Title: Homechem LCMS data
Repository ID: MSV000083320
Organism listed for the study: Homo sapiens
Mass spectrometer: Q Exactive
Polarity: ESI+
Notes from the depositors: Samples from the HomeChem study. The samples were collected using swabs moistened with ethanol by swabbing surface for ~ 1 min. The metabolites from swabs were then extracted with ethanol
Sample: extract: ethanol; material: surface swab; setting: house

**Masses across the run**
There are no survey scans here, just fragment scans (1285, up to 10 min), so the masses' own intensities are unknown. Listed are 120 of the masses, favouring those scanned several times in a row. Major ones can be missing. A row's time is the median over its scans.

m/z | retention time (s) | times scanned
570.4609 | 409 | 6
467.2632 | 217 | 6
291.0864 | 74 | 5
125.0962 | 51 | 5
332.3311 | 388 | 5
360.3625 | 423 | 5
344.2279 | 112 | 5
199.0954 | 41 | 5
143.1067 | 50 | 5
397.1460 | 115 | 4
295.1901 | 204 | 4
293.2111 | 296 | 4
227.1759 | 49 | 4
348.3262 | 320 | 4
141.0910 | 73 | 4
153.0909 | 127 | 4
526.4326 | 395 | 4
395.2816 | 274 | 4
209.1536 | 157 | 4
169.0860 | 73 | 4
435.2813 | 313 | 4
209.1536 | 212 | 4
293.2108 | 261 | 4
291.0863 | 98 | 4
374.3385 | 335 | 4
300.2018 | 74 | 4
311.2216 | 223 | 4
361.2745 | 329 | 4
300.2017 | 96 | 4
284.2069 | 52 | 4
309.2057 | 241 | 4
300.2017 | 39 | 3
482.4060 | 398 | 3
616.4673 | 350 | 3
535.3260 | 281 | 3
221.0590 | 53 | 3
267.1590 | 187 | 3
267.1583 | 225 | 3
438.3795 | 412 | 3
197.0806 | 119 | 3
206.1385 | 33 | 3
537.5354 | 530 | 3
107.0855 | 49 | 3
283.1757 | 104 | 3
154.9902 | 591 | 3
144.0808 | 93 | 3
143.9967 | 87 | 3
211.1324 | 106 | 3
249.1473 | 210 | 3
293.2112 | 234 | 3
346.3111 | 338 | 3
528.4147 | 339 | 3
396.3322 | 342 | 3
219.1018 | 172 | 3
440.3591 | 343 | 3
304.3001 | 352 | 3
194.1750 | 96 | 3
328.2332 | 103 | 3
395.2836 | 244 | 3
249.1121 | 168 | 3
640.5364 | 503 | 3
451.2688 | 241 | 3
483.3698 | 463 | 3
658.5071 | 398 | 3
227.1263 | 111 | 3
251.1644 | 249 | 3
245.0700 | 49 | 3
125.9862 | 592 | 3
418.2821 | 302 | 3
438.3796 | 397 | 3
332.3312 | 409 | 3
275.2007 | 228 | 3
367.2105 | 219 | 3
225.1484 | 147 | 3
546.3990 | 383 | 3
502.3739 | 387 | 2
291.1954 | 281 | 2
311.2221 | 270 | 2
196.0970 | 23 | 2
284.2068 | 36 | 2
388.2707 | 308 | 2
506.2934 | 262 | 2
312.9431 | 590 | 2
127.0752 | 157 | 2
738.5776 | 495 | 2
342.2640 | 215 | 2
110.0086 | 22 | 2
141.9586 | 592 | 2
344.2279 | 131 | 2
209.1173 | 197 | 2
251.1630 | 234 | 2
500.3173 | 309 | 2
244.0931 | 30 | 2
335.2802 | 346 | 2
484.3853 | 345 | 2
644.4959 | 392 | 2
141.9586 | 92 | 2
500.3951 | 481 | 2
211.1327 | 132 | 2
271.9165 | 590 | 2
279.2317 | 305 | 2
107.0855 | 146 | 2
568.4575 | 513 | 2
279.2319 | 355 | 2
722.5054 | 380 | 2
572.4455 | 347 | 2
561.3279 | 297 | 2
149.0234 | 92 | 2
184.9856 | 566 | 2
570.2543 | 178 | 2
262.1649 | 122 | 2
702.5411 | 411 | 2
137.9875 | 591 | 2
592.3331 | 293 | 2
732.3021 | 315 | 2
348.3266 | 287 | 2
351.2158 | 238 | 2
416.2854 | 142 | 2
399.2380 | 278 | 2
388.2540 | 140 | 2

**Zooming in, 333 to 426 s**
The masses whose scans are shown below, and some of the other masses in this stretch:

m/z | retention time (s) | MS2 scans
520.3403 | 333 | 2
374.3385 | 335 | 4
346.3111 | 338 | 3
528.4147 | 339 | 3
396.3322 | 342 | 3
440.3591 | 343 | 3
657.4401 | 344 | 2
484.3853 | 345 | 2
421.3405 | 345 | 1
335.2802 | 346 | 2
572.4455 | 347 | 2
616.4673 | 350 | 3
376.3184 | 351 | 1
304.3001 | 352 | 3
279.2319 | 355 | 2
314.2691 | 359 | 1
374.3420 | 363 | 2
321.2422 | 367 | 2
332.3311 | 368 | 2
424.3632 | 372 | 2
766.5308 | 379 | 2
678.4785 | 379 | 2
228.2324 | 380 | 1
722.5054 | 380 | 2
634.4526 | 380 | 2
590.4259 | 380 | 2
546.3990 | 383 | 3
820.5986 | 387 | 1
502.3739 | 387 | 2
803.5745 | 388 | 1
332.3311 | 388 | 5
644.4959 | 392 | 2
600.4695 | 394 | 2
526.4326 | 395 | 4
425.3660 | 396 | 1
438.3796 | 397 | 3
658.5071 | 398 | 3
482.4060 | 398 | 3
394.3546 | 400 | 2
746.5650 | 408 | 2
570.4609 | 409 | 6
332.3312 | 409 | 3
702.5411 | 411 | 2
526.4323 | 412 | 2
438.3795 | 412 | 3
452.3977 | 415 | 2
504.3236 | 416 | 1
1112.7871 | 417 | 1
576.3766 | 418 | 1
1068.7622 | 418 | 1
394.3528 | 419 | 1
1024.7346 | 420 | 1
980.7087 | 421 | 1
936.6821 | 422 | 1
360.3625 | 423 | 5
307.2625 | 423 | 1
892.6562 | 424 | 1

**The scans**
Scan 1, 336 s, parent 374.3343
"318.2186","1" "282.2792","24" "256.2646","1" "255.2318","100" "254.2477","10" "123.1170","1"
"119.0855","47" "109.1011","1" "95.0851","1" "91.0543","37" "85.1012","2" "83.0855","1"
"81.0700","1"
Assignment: By mass alone: 119.0855 C9H11+, 91.0543 C7H7+.

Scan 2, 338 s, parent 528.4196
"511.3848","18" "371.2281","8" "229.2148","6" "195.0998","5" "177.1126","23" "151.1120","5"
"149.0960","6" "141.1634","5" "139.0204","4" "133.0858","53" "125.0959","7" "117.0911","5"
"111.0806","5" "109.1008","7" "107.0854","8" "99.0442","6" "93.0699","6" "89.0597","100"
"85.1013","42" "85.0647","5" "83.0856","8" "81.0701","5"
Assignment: By mass alone: 149.0960 C10H13O+, 133.0858 C6H13O3+, 125.0959 C8H13O+, 109.1008 C8H13+, 107.0854 C8H11+, 99.0442 C5H7O2+, 93.0699 C7H9+, 89.0597 C4H9O2+, 85.1013 C6H13+, 85.0647 C5H9O+, 83.0856 C6H11+, 81.0701 C6H9+.

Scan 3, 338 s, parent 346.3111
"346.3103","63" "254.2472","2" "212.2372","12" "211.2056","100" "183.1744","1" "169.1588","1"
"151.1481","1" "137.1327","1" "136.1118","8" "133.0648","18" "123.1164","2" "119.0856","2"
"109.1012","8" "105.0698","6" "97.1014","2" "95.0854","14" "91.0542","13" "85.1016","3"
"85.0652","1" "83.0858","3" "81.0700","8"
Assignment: Best ion formula, uncertain: C23H40NO+.
Peak assignments:
m/z 346.3103 C23H40NO+ precursor
m/z 212.2372 C14H30N+
m/z 211.2056 C14H27O+
m/z 136.1118 C9H14N+
m/z 133.0648 C9H9O+
m/z 109.1012 C8H13+
m/z 105.0698 C8H9+
m/z 95.0854 C7H11+
m/z 91.0542 C7H7+
m/z 81.0700 C6H9+

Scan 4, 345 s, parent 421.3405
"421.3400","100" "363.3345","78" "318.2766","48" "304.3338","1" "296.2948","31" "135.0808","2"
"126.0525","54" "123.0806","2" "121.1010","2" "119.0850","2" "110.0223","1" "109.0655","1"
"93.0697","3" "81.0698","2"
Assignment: [M+Na]+ of C23H46N2O3; probably pendecamaine, CCCCCCCCCCCCCCCC(=O)NCCC[N+](C)(C)CC(=O)[O-] or a near isomer.
Peak assignments:
m/z 421.3400 C23H46N2NaO3+ precursor
m/z 363.3345 C21H44N2NaO+ (loss of C2H2O2)
m/z 318.2766 C19H37NNaO+
m/z 296.2948 C19H38NO+
m/z 126.0525 C4H9NNaO2+

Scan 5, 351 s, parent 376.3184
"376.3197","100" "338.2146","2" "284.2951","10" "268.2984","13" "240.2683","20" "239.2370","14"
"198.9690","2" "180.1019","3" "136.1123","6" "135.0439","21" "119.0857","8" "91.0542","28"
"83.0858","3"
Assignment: By mass alone: 136.1123 C9H14N+, 119.0857 C9H11+, 91.0542 C7H7+, 83.0858 C6H11+.

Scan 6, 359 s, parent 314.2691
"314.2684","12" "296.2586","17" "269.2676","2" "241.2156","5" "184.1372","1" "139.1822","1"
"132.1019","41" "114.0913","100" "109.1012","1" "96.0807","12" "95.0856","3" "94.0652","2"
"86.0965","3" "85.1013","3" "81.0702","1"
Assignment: Level 3: related to the [M+H]+ ion of Lauric isopropanolamide, CCCCCCCCCCCC(=O)NCC(C)O, with +C3H4O (+56.0262 Da). (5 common, 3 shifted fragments) That gives C18H35NO3 ([M+H]+). The scaffold is a hypothesis.
Peak assignments:
m/z 314.2684 C18H36NO3+ precursor
m/z 296.2586 C18H34NO2+ (loss of H2O)
m/z 241.2156 C15H29O2+ (loss of C3H7NO)
m/z 132.1019 C6H14NO2+
m/z 114.0913 C6H12NO+
m/z 109.1012 C8H13+
m/z 95.0856 C7H11+
m/z 85.1013 C6H13+
m/z 81.0702 C6H9+

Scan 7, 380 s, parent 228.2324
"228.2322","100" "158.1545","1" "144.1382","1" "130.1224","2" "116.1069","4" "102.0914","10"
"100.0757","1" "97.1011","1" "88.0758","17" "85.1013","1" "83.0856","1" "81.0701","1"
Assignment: [M+H]+ of C14H29NO; probably Tetradecanamide, CCCCCCCCCCCCCC(N)=O or a near isomer. Class: Fatty Acyls.
Peak assignments:
m/z 228.2322 C14H30NO+ precursor
m/z 158.1545 C9H20NO+ (loss of C5H10)
m/z 130.1224 C7H16NO+ (loss of C7H14)
m/z 116.1069 C6H14NO+
m/z 102.0914 C5H12NO+
m/z 100.0757 C5H10NO+
m/z 97.1011 C7H13+
m/z 88.0758 C4H10NO+
m/z 85.1013 C6H13+
m/z 83.0856 C6H11+

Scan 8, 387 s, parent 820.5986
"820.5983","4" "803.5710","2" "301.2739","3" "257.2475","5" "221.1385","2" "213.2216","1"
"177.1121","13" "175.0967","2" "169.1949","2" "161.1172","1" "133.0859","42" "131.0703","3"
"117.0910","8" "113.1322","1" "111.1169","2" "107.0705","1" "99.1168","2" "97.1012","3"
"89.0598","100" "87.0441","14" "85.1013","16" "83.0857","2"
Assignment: [M+NH4]+ of C40H82O15; a weak lead is CCCCCCCCCCCCOCCOCCOCCOCCOCCOCCOCCOCCOCCOCCOCCOCCOCCOCCO or something close to it. Class: Organooxygen compounds.
Peak assignments:
m/z 820.5983 C40H86NO15+ precursor
m/z 257.2475 C16H33O2+
m/z 177.1121 C8H17O4+
m/z 133.0859 C6H13O3+
m/z 117.0910 C6H13O2+
m/z 89.0598 C4H9O2+
m/z 87.0441 C4H7O2+
m/z 85.1013 C6H13+

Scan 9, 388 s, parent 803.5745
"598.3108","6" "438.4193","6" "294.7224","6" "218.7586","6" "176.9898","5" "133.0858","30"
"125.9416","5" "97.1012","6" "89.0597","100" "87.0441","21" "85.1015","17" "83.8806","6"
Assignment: Comes out with scan 8, and the two masses fit one molecule, C40H82O15, as [M+NH4]+ there and [M+H]+ here. The ion is then C40H83O15+.
Possible structures for C40H82O15 [M+H]+ (probability):
CCCCCCCCCCCCOCCOCCOCCOCCOCCOCCOCCOCCOCCOCCOCCOCCOCCOCCO (44%)
not listed (56%)
Peak assignments:
m/z 133.0858 C6H13O3+
m/z 97.1012 C7H13+
m/z 89.0597 C4H9O2+
m/z 87.0441 C4H7O2+
m/z 85.1015 C6H13+

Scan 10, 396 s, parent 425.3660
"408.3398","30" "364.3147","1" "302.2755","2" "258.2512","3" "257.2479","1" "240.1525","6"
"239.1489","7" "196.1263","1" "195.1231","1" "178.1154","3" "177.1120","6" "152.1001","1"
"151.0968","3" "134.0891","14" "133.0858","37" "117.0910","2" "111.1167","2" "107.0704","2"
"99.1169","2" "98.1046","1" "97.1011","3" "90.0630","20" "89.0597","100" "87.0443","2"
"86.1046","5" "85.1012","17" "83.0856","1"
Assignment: [M+NH4]+ of C22H46O6; a weak lead is Laureth-5, CCCCCCCCCCCCOCCOCCOCCOCCOCCO or something close to it. Class: Organooxygen compounds. What was isolated is the M+1 isotope of that ion.

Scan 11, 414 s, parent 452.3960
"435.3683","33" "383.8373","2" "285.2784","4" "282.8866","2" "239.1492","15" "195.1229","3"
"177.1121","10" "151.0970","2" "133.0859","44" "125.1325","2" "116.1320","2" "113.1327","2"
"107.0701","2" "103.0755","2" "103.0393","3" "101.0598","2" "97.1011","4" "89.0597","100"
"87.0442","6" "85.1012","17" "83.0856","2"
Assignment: [M+NH4]+ of C24H50O6; probably CCCCCCCCCCCCCCOCCOCCOCCOCCOCCO or a near isomer. Class: Organooxygen compounds.
Peak assignments:
m/z 435.3683 C24H51O6+ (loss of NH3)
m/z 239.1492 C10H23O6+
m/z 87.0442 C4H7O2+
m/z 85.1012 C6H13+

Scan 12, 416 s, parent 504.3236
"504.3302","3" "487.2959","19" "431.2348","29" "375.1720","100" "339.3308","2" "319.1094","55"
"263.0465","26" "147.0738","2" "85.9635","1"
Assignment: Tentatively CC(C)(C)c1cc2c(c(C(C)(C)C)c1)OP(=O)(O)Oc1c(cc(C(C)(C)C)cc1C(C)(C)C)C2 (C29H43O4P, [M+NH4]+).
Possible structures for C29H43O4P [M+NH4]+ (probability):
CC(C)(C)c1cc2c(c(C(C)(C)C)c1)OP(=O)(O)Oc1c(cc(C(C)(C)C)cc1C(C)(C)C)C2 (63%)
not listed (37%)
Peak assignments:
m/z 487.2959 C29H44O4P+ (loss of NH3)
m/z 431.2348 C25H36O4P+ (loss of C4H11N)
m/z 375.1720 C21H28O4P+
m/z 319.1094 C17H20O4P+
m/z 263.0465 C13H12O4P+

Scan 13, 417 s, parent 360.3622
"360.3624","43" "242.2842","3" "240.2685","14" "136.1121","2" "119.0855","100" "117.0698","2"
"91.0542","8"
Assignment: [M]+ of C25H46N; a weak lead is (4-ethylphenyl)methyl-dimethyl-tetradecylazanium, CCCCCCCCCCCCCC[N+](C)(C)Cc1ccc(CC)cc1 or something close to it. Class: Benzene and substituted derivatives.
Peak assignments:
m/z 360.3624 C25H46N+ precursor
m/z 240.2685 C16H34N+
m/z 119.0855 C9H11+
m/z 91.0542 C7H7+

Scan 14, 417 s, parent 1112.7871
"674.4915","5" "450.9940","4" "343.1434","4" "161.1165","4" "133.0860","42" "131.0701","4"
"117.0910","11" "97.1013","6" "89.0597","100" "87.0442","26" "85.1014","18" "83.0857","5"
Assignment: [M+NH4]+ of C54H110O21; a weak lead is CCCCCCCCCCCCCCOCCOCCOCCOCCOCCOCCOCCOCCOCCOCCOCCOCCOCCOCCOCCOCCOCCOCCOCCOCCO or something close to it. Class: Organooxygen compounds.
Peak assignments:
m/z 133.0860 C6H13O3+
m/z 131.0701 C6H11O3+
m/z 117.0910 C6H13O2+
m/z 97.1013 C7H13+
m/z 89.0597 C4H9O2+
m/z 87.0442 C4H7O2+
m/z 85.1014 C6H13+
m/z 83.0857 C6H11+

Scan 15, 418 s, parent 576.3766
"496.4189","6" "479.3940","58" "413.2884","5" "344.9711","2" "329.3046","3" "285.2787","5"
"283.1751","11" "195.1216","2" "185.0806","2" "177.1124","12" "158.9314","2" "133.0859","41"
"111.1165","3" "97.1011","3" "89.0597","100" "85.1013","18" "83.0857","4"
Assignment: [M+NH4]+ of C26H54O10S; a weak lead is CCCCCCCCCCCCCCOCCOCCOCCOCCOCCOCCOS(=O)(=O)O or something close to it. Class: Organic sulfuric acids and derivatives.
Peak assignments:
m/z 479.3940 C26H55O7+ (loss of H3NO3S)
m/z 413.2884 C23H41O6+
m/z 285.2787 C18H37O2+
m/z 283.1751 C12H27O7+
m/z 177.1124 C8H17O4+
m/z 133.0859 C6H13O3+
m/z 89.0597 C4H9O2+
m/z 85.1013 C6H13+

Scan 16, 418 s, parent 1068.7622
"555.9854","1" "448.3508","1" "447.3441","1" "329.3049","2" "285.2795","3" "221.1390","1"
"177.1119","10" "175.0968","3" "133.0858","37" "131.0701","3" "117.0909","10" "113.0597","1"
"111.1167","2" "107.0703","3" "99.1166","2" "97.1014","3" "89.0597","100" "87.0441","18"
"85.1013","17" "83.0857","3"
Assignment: [M+NH4]+ of C52H106O20; a weak lead is CCCCCCCCCCCCCCOCCOCCOCCOCCOCCOCCOCCOCCOCCOCCOCCOCCOCCOCCOCCOCCOCCOCCOCCO or something close to it.
Possible structures for C52H106O20 [M+NH4]+ (probability):
CCCCCCCCCCCCCCOCCOCCOCCOCCOCCOCCOCCOCCOCCOCCOCCOCCOCCOCCOCCOCCOCCOCCOCCO (34%)
not listed (66%)
Peak assignments:
m/z 177.1119 C8H17O4+
m/z 133.0858 C6H13O3+
m/z 117.0909 C6H13O2+
m/z 89.0597 C4H9O2+
m/z 87.0441 C4H7O2+
m/z 85.1013 C6H13+

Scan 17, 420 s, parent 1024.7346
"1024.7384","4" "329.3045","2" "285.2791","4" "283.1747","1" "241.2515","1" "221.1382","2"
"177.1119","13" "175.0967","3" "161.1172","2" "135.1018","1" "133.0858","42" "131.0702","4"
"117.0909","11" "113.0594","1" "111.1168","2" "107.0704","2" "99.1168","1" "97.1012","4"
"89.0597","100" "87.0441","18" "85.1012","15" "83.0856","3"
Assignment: [M+NH4]+ of C50H102O19; a weak lead is CCCCCCCCCCCCCCOCCOCCOCCOCCOCCOCCOCCOCCOCCOCCOCCOCCOCCOCCOCCOCCOCCOCCO or something close to it.
Possible structures for C50H102O19 [M+NH4]+ (probability):
CCCCCCCCCCCCCCOCCOCCOCCOCCOCCOCCOCCOCCOCCOCCOCCOCCOCCOCCOCCOCCOCCOCCO (33%)
not listed (67%)
Peak assignments:
m/z 1024.7384 C50H106NO19+ precursor
m/z 177.1119 C8H17O4+
m/z 133.0858 C6H13O3+
m/z 117.0909 C6H13O2+
m/z 97.1012 C7H13+
m/z 89.0597 C4H9O2+
m/z 87.0441 C4H7O2+
m/z 85.1012 C6H13+

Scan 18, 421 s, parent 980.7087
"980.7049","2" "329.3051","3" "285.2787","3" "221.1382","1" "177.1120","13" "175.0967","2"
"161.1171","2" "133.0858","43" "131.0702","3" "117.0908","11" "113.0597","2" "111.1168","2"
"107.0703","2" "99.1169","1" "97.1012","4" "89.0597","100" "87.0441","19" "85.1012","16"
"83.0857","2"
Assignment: [M+NH4]+ of C48H98O18; a weak lead is CCCCCCCCCCCCCCOCCOCCOCCOCCOCCOCCOCCOCCOCCOCCOCCOCCOCCOCCOCCOCCOCCO or something close to it.
Possible structures for C48H98O18 [M+NH4]+ (probability):
CCCCCCCCCCCCCCOCCOCCOCCOCCOCCOCCOCCOCCOCCOCCOCCOCCOCCOCCOCCOCCOCCO (30%)
not listed (70%)
Peak assignments:
m/z 980.7049 C48H102NO18+ precursor
m/z 177.1120 C8H17O4+
m/z 133.0858 C6H13O3+
m/z 117.0908 C6H13O2+
m/z 89.0597 C4H9O2+
m/z 87.0441 C4H7O2+
m/z 85.1012 C6H13+

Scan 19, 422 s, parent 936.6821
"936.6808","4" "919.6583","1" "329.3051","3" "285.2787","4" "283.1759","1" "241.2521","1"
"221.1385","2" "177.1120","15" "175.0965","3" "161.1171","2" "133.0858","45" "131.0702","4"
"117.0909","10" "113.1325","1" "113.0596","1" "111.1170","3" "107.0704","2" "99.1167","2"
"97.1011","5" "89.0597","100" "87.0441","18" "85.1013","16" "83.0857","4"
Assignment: [M+NH4]+ of C46H94O17; a weak lead is CCCCCCCCCCCCCCOCCOCCOCCOCCOCCOCCOCCOCCOCCOCCOCCOCCOCCOCCOCCOCCO or something close to it. Class: Organooxygen compounds.
Possible structures for C46H94O17 [M+NH4]+ (probability):
CCCCCCCCCCCCCCOCCOCCOCCOCCOCCOCCOCCOCCOCCOCCOCCOCCOCCOCCOCCOCCO (41%)
not listed (59%)
Peak assignments:
m/z 936.6808 C46H98NO17+ precursor
m/z 285.2787 C18H37O2+
m/z 177.1120 C8H17O4+
m/z 133.0858 C6H13O3+
m/z 131.0702 C6H11O3+
m/z 117.0909 C6H13O2+
m/z 97.1011 C7H13+
m/z 89.0597 C4H9O2+
m/z 87.0441 C4H7O2+
m/z 85.1013 C6H13+

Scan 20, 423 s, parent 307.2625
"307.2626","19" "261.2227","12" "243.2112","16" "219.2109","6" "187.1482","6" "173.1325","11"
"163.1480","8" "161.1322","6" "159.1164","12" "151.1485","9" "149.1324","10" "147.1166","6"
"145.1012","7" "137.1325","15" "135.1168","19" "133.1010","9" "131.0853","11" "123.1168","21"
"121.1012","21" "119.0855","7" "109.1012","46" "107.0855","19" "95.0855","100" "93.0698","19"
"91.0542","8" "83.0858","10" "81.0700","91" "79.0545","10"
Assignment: C20H35O2+; most likely C20H34O2 as [M+H]+. No structure assigned. Class: Fatty Acyls.
Peak assignments:
m/z 307.2626 C20H35O2+ precursor
m/z 243.2112 C18H27+
m/z 219.2109 C16H27+ (loss of C4H8O2)
m/z 163.1480 C12H19+
m/z 161.1322 C12H17+
m/z 159.1164 C12H15+
m/z 151.1485 C11H19+
m/z 149.1324 C11H17+
m/z 147.1166 C11H15+
m/z 145.1012 C11H13+
m/z 137.1325 C10H17+
m/z 135.1168 C10H15+
m/z 133.1010 C10H13+
m/z 131.0853 C10H11+
m/z 123.1168 C9H15+
m/z 121.1012 C9H13+
m/z 119.0855 C9H11+
m/z 109.1012 C8H13+
m/z 107.0855 C8H11+
m/z 95.0855 C7H11+
m/z 93.0698 C7H9+
m/z 91.0542 C7H7+
m/z 83.0858 C6H11+
m/z 81.0700 C6H9+
m/z 79.0545 C6H7+

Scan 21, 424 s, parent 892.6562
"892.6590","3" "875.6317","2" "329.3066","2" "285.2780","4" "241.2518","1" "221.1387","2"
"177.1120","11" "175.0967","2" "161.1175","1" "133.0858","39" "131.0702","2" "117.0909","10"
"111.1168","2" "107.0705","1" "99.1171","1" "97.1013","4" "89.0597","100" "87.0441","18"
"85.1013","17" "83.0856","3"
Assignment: [M+NH4]+ of C44H90O16; a weak lead is CCCCCCCCCCCCCCOCCOCCOCCOCCOCCOCCOCCOCCOCCOCCOCCOCCOCCOCCOCCO or something close to it.
Possible structures for C44H90O16 [M+NH4]+ (probability):
CCCCCCCCCCCCCCOCCOCCOCCOCCOCCOCCOCCOCCOCCOCCOCCOCCOCCOCCOCCO (33%)
not listed (67%)
Peak assignments:
m/z 892.6590 C44H94NO16+ precursor
m/z 177.1120 C8H17O4+
m/z 133.0858 C6H13O3+
m/z 117.0909 C6H13O2+
m/z 89.0597 C4H9O2+
m/z 87.0441 C4H7O2+
m/z 85.1013 C6H13+

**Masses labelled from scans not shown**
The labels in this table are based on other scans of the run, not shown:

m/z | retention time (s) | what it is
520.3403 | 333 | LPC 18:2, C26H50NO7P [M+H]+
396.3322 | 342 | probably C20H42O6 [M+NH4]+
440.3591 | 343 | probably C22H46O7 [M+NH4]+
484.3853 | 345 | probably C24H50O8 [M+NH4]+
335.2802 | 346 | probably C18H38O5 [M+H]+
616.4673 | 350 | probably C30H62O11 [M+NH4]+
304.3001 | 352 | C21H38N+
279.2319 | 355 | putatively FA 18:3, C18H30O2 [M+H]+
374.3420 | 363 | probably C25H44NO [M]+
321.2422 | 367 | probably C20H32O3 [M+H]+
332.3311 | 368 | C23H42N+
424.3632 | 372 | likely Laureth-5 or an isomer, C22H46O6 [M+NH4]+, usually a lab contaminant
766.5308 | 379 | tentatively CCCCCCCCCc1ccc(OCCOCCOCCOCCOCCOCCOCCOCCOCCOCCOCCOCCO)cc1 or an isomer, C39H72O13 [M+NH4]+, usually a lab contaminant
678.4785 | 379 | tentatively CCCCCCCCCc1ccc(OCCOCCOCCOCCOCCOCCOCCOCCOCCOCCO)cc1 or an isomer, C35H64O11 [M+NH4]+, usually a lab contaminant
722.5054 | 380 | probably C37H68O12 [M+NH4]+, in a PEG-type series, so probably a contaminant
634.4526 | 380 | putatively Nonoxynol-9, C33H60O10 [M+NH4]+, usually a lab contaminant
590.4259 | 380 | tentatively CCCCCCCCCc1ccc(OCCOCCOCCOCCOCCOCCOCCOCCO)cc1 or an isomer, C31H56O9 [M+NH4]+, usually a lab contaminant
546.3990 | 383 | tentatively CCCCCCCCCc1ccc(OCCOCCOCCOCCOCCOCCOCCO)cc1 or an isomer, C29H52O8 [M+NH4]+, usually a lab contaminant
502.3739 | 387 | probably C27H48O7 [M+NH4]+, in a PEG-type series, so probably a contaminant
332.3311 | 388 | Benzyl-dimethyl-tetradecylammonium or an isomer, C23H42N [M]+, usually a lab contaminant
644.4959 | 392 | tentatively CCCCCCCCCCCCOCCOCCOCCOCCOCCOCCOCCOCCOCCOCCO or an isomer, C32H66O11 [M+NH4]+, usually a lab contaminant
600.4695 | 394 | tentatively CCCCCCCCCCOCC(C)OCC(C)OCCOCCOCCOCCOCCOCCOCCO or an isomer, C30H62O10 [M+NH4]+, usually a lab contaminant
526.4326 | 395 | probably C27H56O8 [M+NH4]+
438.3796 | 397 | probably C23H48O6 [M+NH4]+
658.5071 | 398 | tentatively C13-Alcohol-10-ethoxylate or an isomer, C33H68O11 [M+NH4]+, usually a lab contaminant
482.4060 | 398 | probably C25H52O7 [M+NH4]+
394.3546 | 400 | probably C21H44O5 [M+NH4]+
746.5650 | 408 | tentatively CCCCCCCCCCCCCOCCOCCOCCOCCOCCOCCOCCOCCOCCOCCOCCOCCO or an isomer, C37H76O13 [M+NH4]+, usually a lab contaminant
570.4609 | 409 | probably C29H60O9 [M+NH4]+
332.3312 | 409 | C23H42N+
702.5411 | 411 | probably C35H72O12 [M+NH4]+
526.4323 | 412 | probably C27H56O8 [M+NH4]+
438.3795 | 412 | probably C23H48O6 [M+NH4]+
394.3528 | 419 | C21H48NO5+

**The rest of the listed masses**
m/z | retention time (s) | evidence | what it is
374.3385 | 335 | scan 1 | unknown
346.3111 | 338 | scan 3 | tentatively C23H40NO+
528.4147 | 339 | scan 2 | unknown
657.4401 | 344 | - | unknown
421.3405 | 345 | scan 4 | likely pendecamaine or an isomer, C23H46N2O3 [M+Na]+, usually a lab contaminant
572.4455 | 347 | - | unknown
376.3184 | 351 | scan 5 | unknown
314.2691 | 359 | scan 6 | probably C18H35NO3 [M+H]+
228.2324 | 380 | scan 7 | likely Tetradecanamide or an isomer, C14H29NO [M+H]+, usually a lab contaminant
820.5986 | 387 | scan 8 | tentatively CCCCCCCCCCCCOCCOCCOCCOCCOCCOCCOCCOCCOCCOCCOCCOCCOCCOCCO or an isomer, C40H82O15 [M+NH4]+, usually a lab contaminant
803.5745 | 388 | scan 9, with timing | probably [M+H]+ of the molecule that gives 820.5986 (C40H82O15), usually a lab contaminant
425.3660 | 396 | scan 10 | perhaps an isotope peak of C22H50NO6+
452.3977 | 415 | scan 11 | likely CCCCCCCCCCCCCCOCCOCCOCCOCCOCCO or an isomer, C24H50O6 [M+NH4]+, usually a lab contaminant
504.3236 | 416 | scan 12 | tentatively CC(C)(C)c1cc2c(c(C(C)(C)C)c1)OP(=O)(O)Oc1c(cc(C(C)(C)C)cc1C(C)(C)C)C2, C29H43O4P [M+NH4]+, usually a lab contaminant
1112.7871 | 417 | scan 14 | tentatively CCCCCCCCCCCCCCOCCOCCOCCOCCOCCOCCOCCOCCOCCOCCOCCOCCOCCOCCOCCOCCOCCOCCOCCOCCO or an isomer, C54H110O21 [M+NH4]+, usually a lab contaminant
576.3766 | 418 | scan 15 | tentatively CCCCCCCCCCCCCCOCCOCCOCCOCCOCCOCCOS(=O)(=O)O or an isomer, C26H54O10S [M+NH4]+, usually a lab contaminant
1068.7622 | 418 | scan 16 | tentatively CCCCCCCCCCCCCCOCCOCCOCCOCCOCCOCCOCCOCCOCCOCCOCCOCCOCCOCCOCCOCCOCCOCCOCCO or an isomer, C52H106O20 [M+NH4]+, usually a lab contaminant
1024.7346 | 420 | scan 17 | tentatively CCCCCCCCCCCCCCOCCOCCOCCOCCOCCOCCOCCOCCOCCOCCOCCOCCOCCOCCOCCOCCOCCOCCO or an isomer, C50H102O19 [M+NH4]+, usually a lab contaminant
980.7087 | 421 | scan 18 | tentatively CCCCCCCCCCCCCCOCCOCCOCCOCCOCCOCCOCCOCCOCCOCCOCCOCCOCCOCCOCCOCCOCCO or an isomer, C48H98O18 [M+NH4]+, usually a lab contaminant
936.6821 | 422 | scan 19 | tentatively CCCCCCCCCCCCCCOCCOCCOCCOCCOCCOCCOCCOCCOCCOCCOCCOCCOCCOCCOCCOCCO or an isomer, C46H94O17 [M+NH4]+, usually a lab contaminant
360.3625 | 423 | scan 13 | tentatively (4-ethylphenyl)methyl-dimethyl-tetradecylazanium or an isomer, C25H46N [M]+, usually a lab contaminant
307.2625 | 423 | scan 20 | probably C20H34O2 [M+H]+
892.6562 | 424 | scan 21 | tentatively CCCCCCCCCCCCCCOCCOCCOCCOCCOCCOCCOCCOCCOCCOCCOCCOCCOCCOCCOCCO or an isomer, C44H90O16 [M+NH4]+, usually a lab contaminant

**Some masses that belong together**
- At 387 s, 2 masses probably come from one molecule, tentatively CCCCCCCCCCCCOCCOCCOCCOCCOCCOCCOCCOCCOCCOCCOCCOCCOCCOCCO or an isomer (C40H82O15), usually a lab contaminant: 820.5986 [M+NH4]+ and 803.5745 [M+H]+.